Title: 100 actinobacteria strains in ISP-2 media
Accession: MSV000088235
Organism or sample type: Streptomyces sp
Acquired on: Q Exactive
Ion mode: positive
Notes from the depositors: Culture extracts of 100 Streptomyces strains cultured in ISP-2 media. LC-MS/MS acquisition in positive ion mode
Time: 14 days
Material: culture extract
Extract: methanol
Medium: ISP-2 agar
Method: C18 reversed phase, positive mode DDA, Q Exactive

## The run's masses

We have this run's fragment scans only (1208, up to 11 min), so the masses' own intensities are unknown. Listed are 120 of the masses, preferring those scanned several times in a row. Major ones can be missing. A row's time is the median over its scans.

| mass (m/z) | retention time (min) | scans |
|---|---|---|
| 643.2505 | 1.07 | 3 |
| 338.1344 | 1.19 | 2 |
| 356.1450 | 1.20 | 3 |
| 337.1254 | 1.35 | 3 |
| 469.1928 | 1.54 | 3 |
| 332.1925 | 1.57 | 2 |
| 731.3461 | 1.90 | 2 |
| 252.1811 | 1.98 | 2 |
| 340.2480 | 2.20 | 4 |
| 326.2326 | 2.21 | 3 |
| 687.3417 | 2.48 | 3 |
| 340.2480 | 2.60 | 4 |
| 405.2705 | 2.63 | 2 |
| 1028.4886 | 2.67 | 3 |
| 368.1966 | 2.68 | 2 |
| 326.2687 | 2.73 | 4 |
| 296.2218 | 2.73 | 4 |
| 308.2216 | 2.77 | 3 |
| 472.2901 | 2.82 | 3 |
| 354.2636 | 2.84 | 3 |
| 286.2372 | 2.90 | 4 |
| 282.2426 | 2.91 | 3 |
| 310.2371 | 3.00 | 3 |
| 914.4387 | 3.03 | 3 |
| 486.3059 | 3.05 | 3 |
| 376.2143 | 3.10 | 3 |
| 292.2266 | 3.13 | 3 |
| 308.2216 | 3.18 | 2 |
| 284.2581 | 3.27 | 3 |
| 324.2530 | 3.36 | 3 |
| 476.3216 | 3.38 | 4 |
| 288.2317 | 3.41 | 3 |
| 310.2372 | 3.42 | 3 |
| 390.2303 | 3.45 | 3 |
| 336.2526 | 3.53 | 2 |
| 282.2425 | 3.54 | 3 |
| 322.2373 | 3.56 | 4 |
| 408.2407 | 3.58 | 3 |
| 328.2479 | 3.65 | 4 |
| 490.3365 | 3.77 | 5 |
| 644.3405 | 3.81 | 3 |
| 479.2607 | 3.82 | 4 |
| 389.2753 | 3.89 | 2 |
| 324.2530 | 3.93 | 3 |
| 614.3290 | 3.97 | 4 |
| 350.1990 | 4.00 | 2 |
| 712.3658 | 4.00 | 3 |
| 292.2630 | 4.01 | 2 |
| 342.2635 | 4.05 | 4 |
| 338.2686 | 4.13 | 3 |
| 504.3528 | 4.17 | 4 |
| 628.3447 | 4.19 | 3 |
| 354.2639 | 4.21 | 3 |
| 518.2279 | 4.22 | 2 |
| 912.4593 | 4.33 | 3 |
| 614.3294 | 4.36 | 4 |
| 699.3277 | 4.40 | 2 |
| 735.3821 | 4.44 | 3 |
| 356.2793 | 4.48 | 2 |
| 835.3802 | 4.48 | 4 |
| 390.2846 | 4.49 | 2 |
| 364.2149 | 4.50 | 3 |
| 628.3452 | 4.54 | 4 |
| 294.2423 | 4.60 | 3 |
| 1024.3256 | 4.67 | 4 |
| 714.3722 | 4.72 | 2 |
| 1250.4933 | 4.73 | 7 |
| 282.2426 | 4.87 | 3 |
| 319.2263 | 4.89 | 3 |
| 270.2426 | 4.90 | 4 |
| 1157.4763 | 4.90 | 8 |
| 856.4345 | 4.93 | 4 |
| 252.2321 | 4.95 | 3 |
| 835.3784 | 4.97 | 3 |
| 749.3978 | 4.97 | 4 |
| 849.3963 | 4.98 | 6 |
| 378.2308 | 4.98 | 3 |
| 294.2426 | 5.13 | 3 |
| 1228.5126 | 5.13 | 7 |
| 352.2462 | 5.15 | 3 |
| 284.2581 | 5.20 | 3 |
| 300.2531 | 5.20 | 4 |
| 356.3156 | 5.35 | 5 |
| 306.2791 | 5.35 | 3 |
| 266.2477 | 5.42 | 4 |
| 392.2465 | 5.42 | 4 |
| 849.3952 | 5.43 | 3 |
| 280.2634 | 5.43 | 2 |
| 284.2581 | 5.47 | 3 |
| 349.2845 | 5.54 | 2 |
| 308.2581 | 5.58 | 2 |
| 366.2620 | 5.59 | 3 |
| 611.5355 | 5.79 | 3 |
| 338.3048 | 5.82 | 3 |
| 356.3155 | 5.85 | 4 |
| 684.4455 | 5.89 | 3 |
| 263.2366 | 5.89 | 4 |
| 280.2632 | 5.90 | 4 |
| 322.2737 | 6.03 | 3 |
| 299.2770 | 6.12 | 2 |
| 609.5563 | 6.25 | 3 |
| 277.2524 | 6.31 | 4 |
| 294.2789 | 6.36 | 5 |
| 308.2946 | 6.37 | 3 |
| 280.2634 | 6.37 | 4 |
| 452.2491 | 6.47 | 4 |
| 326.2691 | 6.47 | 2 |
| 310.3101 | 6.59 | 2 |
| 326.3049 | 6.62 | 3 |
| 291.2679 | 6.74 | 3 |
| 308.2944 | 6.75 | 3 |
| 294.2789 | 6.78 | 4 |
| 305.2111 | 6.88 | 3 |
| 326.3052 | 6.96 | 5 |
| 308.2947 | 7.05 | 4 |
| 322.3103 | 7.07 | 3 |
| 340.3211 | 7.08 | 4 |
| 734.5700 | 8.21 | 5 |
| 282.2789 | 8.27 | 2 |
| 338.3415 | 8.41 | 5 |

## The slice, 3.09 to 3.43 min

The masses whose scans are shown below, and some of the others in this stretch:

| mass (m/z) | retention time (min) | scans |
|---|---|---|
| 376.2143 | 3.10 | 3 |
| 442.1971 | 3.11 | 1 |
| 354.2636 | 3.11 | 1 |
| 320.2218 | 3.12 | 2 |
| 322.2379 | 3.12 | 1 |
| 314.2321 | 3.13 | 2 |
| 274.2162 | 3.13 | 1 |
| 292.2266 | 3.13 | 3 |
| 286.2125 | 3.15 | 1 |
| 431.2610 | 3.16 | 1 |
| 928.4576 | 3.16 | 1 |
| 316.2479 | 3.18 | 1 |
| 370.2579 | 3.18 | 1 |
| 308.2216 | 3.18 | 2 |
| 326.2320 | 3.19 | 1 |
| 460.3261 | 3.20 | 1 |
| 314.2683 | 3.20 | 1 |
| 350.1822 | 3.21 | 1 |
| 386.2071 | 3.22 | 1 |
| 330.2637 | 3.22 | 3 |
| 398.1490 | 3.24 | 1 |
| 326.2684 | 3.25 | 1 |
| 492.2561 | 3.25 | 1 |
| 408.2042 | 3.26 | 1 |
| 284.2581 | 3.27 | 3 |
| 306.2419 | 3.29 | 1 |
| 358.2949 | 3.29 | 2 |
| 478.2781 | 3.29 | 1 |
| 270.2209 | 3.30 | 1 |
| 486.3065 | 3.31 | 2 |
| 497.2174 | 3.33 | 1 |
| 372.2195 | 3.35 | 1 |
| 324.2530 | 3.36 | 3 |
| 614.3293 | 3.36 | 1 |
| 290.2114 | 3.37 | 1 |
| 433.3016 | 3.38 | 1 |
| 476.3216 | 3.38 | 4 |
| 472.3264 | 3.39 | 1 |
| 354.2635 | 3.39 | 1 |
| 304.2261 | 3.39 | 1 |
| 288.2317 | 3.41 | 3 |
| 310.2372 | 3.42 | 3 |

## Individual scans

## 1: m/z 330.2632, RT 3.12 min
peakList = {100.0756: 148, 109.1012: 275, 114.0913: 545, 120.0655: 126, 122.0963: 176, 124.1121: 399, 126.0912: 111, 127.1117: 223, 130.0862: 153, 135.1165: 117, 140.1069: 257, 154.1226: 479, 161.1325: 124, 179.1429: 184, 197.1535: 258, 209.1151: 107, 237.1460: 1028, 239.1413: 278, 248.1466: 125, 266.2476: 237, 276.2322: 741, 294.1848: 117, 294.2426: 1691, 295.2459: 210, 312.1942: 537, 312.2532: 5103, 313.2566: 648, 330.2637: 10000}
C18H36NO4+; most likely C18H35NO4 as [M+H]+. No structure assigned. Estimated probability 0.92.
Peak formulas, by exact mass: 109.1012 = C8H13+; 114.0913 = C6H12NO+; 124.1121 = C8H14N+; 127.1117 = C8H15O+; 140.1069 = C8H14NO+ (loss of C10H22O3); 154.1226 = C9H16NO+ (loss of C9H20O3); 197.1535 = C12H21O2+ (loss of C6H15NO2); 266.2476 = C17H32NO+ (loss of CH2O2 + H2O); 276.2322 = C18H30NO+ (loss of 3 H2O); 294.2426 = C18H32NO2+ (loss of 2 H2O); 312.2532 = C18H34NO3+ (loss of H2O); 330.2637 = C18H36NO4+ (precursor)

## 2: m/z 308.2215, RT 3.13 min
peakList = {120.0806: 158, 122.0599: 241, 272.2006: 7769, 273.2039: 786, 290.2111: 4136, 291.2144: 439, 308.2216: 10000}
The ion is C18H30NO3+. Estimated probability 1.00.
Peak formulas, by exact mass: 272.2006 = C18H26NO+ (loss of 2 H2O); 290.2111 = C18H28NO2+ (loss of H2O); 308.2216 = C18H30NO3+ (precursor)

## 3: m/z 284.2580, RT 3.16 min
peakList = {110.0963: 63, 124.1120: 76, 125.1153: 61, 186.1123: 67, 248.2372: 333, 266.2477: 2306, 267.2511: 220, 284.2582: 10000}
C17H34NO2+; most likely C17H33NO2 as [M+H]+. No structure assigned. Estimated probability 0.91.
Peak formulas, by exact mass: 248.2372 = C17H30N+ (loss of 2 H2O); 266.2477 = C17H32NO+ (loss of H2O); 284.2582 = C17H34NO2+ (precursor)

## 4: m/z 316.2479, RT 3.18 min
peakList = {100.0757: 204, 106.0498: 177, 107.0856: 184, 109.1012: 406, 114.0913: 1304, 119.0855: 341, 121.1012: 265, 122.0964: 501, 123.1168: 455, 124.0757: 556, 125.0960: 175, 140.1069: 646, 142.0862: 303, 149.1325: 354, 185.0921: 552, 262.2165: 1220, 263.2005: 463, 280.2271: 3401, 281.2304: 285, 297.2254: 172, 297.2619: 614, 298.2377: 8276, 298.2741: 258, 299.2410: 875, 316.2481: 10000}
The ion is C17H34NO4+. Estimated probability 0.99.
Peak formulas, by exact mass: 109.1012 = C8H13+; 114.0913 = C6H12NO+; 119.0855 = C9H11+; 122.0964 = C8H12N+; 123.1168 = C9H15+ (loss of C8H19NO4); 124.0757 = C7H10NO+; 140.1069 = C8H14NO+ (loss of C9H20O3); 149.1325 = C11H17+; 262.2165 = C17H28NO+ (loss of 3 H2O); 263.2005 = C17H27O2+ (loss of 2 H2O + NH3); 280.2271 = C17H30NO2+ (loss of 2 H2O); 298.2377 = C17H32NO3+ (loss of H2O); 316.2481 = C17H34NO4+ (precursor)

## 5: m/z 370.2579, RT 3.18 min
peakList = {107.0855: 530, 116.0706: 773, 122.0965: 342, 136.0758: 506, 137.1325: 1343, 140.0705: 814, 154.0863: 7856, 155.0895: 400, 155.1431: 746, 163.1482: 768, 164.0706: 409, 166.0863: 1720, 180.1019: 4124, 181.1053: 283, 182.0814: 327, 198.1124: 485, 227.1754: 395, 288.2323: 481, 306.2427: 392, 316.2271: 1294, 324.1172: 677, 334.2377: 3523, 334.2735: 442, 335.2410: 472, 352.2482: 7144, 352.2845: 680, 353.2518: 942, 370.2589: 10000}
C20H36NO5+; most likely C20H35NO5 as [M+H]+. No structure assigned. Estimated probability 0.85.
Peak formulas, by exact mass: 107.0855 = C8H11+; 116.0706 = C5H10NO2+; 122.0965 = C8H12N+; 136.0758 = C8H10NO+; 137.1325 = C10H17+; 140.0705 = C7H10NO2+; 154.0863 = C8H12NO2+; 155.1431 = C10H19O+; 163.1482 = C12H19+; 164.0706 = C9H10NO2+; 166.0863 = C9H12NO2+; 180.1019 = C10H14NO2+ (loss of C10H22O3); 182.0814 = C9H12NO3+ (loss of C11H24O2); 198.1124 = C10H16NO3+ (loss of C10H20O2); 288.2323 = C19H30NO+; 306.2427 = C19H32NO2+ (loss of CH2O2 + H2O); 316.2271 = C20H30NO2+ (loss of 3 H2O); 334.2377 = C20H32NO3+ (loss of 2 H2O); 352.2482 = C20H34NO4+ (loss of H2O); 370.2589 = C20H36NO5+ (precursor)

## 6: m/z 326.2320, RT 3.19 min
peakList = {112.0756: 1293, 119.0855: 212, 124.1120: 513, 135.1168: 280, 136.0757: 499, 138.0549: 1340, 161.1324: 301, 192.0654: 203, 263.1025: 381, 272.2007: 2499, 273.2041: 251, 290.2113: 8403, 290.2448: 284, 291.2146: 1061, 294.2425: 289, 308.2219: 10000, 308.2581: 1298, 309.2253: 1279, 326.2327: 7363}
C18H32NO4+; most likely C18H31NO4 as [M+H]+. No structure assigned. Estimated probability 0.94.
Peak formulas, by exact mass: 112.0756 = C6H10NO+; 124.1120 = C8H14N+; 136.0757 = C8H10NO+ (loss of C10H22O3); 138.0549 = C7H8NO2+ (loss of C11H24O2); 272.2007 = C18H26NO+ (loss of 3 H2O); 290.2113 = C18H28NO2+ (loss of 2 H2O); 308.2219 = C18H30NO3+ (loss of H2O); 326.2327 = C18H32NO4+ (precursor)

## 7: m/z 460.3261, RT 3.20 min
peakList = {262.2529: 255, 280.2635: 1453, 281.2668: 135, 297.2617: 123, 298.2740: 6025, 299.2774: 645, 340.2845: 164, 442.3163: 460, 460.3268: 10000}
The ion is C24H46NO7+. Estimated probability 0.99.
Peak formulas, by exact mass: 262.2529 = C18H32N+ (loss of C6H14O7); 280.2635 = C18H34NO+ (loss of C6H12O6); 298.2740 = C18H36NO2+ (loss of C6H10O5); 442.3163 = C24H44NO6+ (loss of H2O); 460.3268 = C24H46NO7+ (precursor)

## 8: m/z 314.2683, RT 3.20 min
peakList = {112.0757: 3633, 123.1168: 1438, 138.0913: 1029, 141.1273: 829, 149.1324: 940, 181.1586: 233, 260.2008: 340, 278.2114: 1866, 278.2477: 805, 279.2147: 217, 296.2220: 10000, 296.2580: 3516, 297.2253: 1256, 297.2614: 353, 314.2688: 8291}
C18H36NO3+; most likely C18H35NO3 as [M+H]+. No structure assigned.

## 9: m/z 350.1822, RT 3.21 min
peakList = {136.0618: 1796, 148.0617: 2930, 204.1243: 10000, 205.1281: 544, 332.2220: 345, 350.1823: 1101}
C16H24N5O4+; most likely C16H23N5O4 as [M+H]+. No structure assigned. Estimated probability 0.99.
Peak formulas, by exact mass: 136.0618 = C5H6N5+; 148.0617 = C6H6N5+; 204.1243 = C10H14N5+ (loss of C6H10O4); 350.1823 = C16H24N5O4+ (precursor)

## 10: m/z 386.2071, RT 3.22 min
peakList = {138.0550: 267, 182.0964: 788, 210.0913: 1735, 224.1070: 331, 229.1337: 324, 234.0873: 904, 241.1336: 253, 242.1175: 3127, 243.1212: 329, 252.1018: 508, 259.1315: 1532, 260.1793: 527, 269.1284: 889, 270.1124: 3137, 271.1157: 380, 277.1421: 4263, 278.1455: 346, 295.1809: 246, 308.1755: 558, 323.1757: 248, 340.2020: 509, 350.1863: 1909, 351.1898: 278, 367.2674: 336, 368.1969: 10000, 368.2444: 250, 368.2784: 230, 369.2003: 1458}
C21H28N3O4+; most likely C21H27N3O4 as [M+H]+. No structure assigned. Estimated probability 0.86.
Peak formulas, by exact mass: 182.0964 = C13H12N+; 210.0913 = C14H12NO+ (loss of C7H16N2O3); 234.0873 = C11H12N3O3+ (loss of C10H16O); 242.1175 = C15H16NO2+ (loss of C6H12N2O2); 252.1018 = C16H14NO2+ (loss of C5H14N2O2); 269.1284 = C16H17N2O2+ (loss of C5H11NO2); 270.1124 = C16H16NO3+ (loss of C5H12N2O); 308.1755 = C19H22N3O+ (loss of C2H6O3); 340.2020 = C20H26N3O2+ (loss of CH2O2); 350.1863 = C21H24N3O2+ (loss of 2 H2O); 368.1969 = C21H26N3O3+ (loss of H2O)

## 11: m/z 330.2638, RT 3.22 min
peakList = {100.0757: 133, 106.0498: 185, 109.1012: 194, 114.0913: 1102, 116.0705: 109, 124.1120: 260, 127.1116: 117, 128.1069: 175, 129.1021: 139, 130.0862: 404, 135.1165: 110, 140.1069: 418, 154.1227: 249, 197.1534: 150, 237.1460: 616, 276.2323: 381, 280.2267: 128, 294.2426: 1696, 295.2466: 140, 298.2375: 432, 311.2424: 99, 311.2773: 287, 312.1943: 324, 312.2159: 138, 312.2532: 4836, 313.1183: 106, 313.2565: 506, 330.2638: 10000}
C18H36NO4+; most likely C18H35NO4 as [M+H]+. No structure assigned. Estimated probability 0.92.
Peak formulas, by exact mass: 109.1012 = C8H13+; 114.0913 = C6H12NO+; 124.1120 = C8H14N+; 130.0862 = C6H12NO2+; 140.1069 = C8H14NO+ (loss of C10H22O3); 154.1227 = C9H16NO+ (loss of C9H20O3); 276.2323 = C18H30NO+ (loss of 3 H2O); 294.2426 = C18H32NO2+ (loss of 2 H2O); 298.2375 = C17H32NO3+ (loss of CH4O); 312.2532 = C18H34NO3+ (loss of H2O); 330.2638 = C18H36NO4+ (precursor)

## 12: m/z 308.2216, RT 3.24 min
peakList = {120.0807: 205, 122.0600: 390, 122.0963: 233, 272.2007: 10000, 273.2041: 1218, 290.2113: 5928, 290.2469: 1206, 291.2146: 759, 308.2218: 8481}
Comes out with scan 6, and the two masses fit one molecule, C18H31NO4, as [M+H]+ there and [M+H-H2O]+ here. The ion is then C18H30NO3+.
Peak formulas, by exact mass: 272.2007 = C18H26NO+ (loss of 2 H2O); 290.2113 = C18H28NO2+ (loss of H2O); 308.2218 = C18H30NO3+ (precursor)

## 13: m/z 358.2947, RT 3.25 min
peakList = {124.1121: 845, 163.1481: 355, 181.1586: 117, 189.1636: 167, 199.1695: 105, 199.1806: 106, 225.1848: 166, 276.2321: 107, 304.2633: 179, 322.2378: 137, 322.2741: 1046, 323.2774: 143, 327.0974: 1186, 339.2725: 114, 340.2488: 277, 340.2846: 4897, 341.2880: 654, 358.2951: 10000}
The ion is C20H40NO4+. Estimated probability 1.00.
Peak formulas, by exact mass: 124.1121 = C8H14N+; 163.1481 = C12H19+; 322.2741 = C20H36NO2+ (loss of 2 H2O); 340.2846 = C20H38NO3+ (loss of H2O); 358.2951 = C20H40NO4+ (precursor)

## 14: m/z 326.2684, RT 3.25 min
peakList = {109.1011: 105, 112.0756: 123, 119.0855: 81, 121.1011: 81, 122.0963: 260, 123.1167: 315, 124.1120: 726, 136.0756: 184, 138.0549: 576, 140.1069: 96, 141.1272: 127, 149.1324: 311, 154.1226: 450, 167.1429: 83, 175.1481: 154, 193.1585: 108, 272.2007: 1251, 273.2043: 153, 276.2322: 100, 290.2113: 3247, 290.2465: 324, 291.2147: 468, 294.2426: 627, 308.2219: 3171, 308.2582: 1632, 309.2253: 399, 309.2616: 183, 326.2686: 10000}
C19H36NO3+; most likely C19H35NO3 as [M+H]+. No structure assigned.

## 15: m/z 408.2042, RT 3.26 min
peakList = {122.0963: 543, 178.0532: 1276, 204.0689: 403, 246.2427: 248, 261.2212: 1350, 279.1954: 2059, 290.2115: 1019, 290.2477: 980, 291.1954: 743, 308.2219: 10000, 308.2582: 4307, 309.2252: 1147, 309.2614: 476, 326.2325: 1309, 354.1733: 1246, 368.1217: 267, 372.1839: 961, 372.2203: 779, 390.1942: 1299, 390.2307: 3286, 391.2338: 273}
Neutral losses: H2O to 390.1942, 3 H2O to 354.1733. Small ions: 122.0963 C8H12N+. No confident formula. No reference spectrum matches.

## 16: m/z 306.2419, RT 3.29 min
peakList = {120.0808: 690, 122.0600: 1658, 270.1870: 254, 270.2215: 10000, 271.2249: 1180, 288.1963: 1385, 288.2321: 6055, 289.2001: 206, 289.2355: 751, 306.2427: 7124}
The ion is C19H32NO2+. Estimated probability 1.00.
Peak formulas, by exact mass: 120.0808 = C8H10N+ (loss of C11H22O2); 122.0600 = C7H8NO+ (loss of C12H24O); 270.2215 = C19H28N+ (loss of 2 H2O); 288.2321 = C19H30NO+ (loss of H2O); 306.2427 = C19H32NO2+ (precursor)

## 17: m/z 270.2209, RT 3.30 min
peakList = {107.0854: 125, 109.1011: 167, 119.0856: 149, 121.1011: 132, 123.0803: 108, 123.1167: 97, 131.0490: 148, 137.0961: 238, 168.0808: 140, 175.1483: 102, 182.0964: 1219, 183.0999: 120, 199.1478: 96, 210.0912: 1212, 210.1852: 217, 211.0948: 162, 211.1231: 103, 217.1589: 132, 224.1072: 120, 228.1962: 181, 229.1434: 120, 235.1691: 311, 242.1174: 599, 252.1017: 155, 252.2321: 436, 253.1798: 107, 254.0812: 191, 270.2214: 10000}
Tentative composition C19H28N+. This ion alone may not settle the call.

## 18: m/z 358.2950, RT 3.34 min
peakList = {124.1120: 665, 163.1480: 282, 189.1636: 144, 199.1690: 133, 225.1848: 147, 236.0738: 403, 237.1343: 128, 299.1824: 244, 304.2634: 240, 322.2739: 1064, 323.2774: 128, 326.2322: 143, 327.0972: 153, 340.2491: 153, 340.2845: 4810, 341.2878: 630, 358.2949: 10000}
The ion is C20H40NO4+. Estimated probability 1.00.
Peak formulas, by exact mass: 124.1120 = C8H14N+; 163.1480 = C12H19+; 304.2634 = C20H34NO+ (loss of 3 H2O); 322.2739 = C20H36NO2+ (loss of 2 H2O); 340.2845 = C20H38NO3+ (loss of H2O); 358.2949 = C20H40NO4+ (precursor)

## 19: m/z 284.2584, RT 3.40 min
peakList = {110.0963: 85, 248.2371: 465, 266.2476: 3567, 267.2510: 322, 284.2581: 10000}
C17H34NO2+; most likely C17H33NO2 as [M+H]+. No structure assigned. Estimated probability 0.90.
Peak formulas, by exact mass: 248.2371 = C17H30N+ (loss of 2 H2O); 266.2476 = C17H32NO+ (loss of H2O); 284.2581 = C17H34NO2+ (precursor)

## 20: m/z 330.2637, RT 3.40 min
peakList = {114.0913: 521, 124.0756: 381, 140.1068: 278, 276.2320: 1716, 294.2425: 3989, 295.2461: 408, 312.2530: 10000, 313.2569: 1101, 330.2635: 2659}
C18H36NO4+; most likely C18H35NO4 as [M+H]+. No structure assigned. Estimated probability 0.96.
Peak formulas, by exact mass: 114.0913 = C6H12NO+; 276.2320 = C18H30NO+ (loss of 3 H2O); 294.2425 = C18H32NO2+ (loss of 2 H2O); 312.2530 = C18H34NO3+ (loss of H2O); 330.2635 = C18H36NO4+ (precursor)

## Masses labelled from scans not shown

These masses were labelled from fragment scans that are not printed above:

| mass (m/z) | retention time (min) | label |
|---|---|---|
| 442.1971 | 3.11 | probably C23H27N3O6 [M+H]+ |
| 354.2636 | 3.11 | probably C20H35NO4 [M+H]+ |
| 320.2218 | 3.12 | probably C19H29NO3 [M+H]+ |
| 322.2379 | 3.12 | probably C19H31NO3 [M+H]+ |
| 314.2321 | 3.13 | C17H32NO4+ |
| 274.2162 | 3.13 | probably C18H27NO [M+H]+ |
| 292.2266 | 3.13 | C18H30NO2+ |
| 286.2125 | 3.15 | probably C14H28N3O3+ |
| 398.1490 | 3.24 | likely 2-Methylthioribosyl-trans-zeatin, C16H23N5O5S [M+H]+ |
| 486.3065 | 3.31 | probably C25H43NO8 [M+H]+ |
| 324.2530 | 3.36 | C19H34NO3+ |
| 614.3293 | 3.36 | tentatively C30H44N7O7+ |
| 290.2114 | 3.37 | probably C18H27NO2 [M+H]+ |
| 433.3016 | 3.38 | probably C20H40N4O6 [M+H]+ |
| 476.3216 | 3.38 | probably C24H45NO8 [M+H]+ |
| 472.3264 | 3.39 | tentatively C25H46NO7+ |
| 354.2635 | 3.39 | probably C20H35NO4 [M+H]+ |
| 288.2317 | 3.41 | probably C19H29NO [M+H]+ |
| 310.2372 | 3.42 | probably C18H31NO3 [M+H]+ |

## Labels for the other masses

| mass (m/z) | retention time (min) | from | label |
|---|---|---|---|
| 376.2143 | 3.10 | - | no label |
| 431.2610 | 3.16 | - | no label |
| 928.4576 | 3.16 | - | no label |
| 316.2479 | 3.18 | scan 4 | C17H34NO4+ |
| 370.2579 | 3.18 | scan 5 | probably C20H35NO5 [M+H]+ |
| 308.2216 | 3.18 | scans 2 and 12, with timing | probably [M+H-H2O]+ of the molecule that gives 326.2320 (C18H31NO4) |
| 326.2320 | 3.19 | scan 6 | probably C18H31NO4 [M+H]+ |
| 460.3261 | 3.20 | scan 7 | C24H46NO7+ |
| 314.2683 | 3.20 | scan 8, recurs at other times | probably C18H35NO3 [M+H]+ (perhaps background, or a peak's tail) |
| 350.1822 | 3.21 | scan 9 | probably C16H23N5O4 [M+H]+ |
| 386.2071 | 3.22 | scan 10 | probably C21H27N3O4 [M+H]+ |
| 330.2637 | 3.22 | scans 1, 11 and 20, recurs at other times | probably C18H35NO4 [M+H]+ (perhaps background, or a peak's tail) |
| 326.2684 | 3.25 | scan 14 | probably C19H35NO3 [M+H]+ |
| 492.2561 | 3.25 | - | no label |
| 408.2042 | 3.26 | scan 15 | no label |
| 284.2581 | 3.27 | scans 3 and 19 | probably C17H33NO2 [M+H]+ |
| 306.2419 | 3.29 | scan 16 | C19H32NO2+ |
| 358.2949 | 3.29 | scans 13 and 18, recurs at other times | C20H40NO4+ (perhaps background, or a peak's tail) |
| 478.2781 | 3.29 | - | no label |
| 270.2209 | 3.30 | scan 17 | tentatively C19H28N+ |
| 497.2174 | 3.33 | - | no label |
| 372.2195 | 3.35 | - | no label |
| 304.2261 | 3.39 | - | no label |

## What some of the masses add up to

- At 3.19 min, 2 masses probably come from one molecule, C18H31NO4: 326.2320 [M+H]+ and 308.2216 [M+H-H2O]+.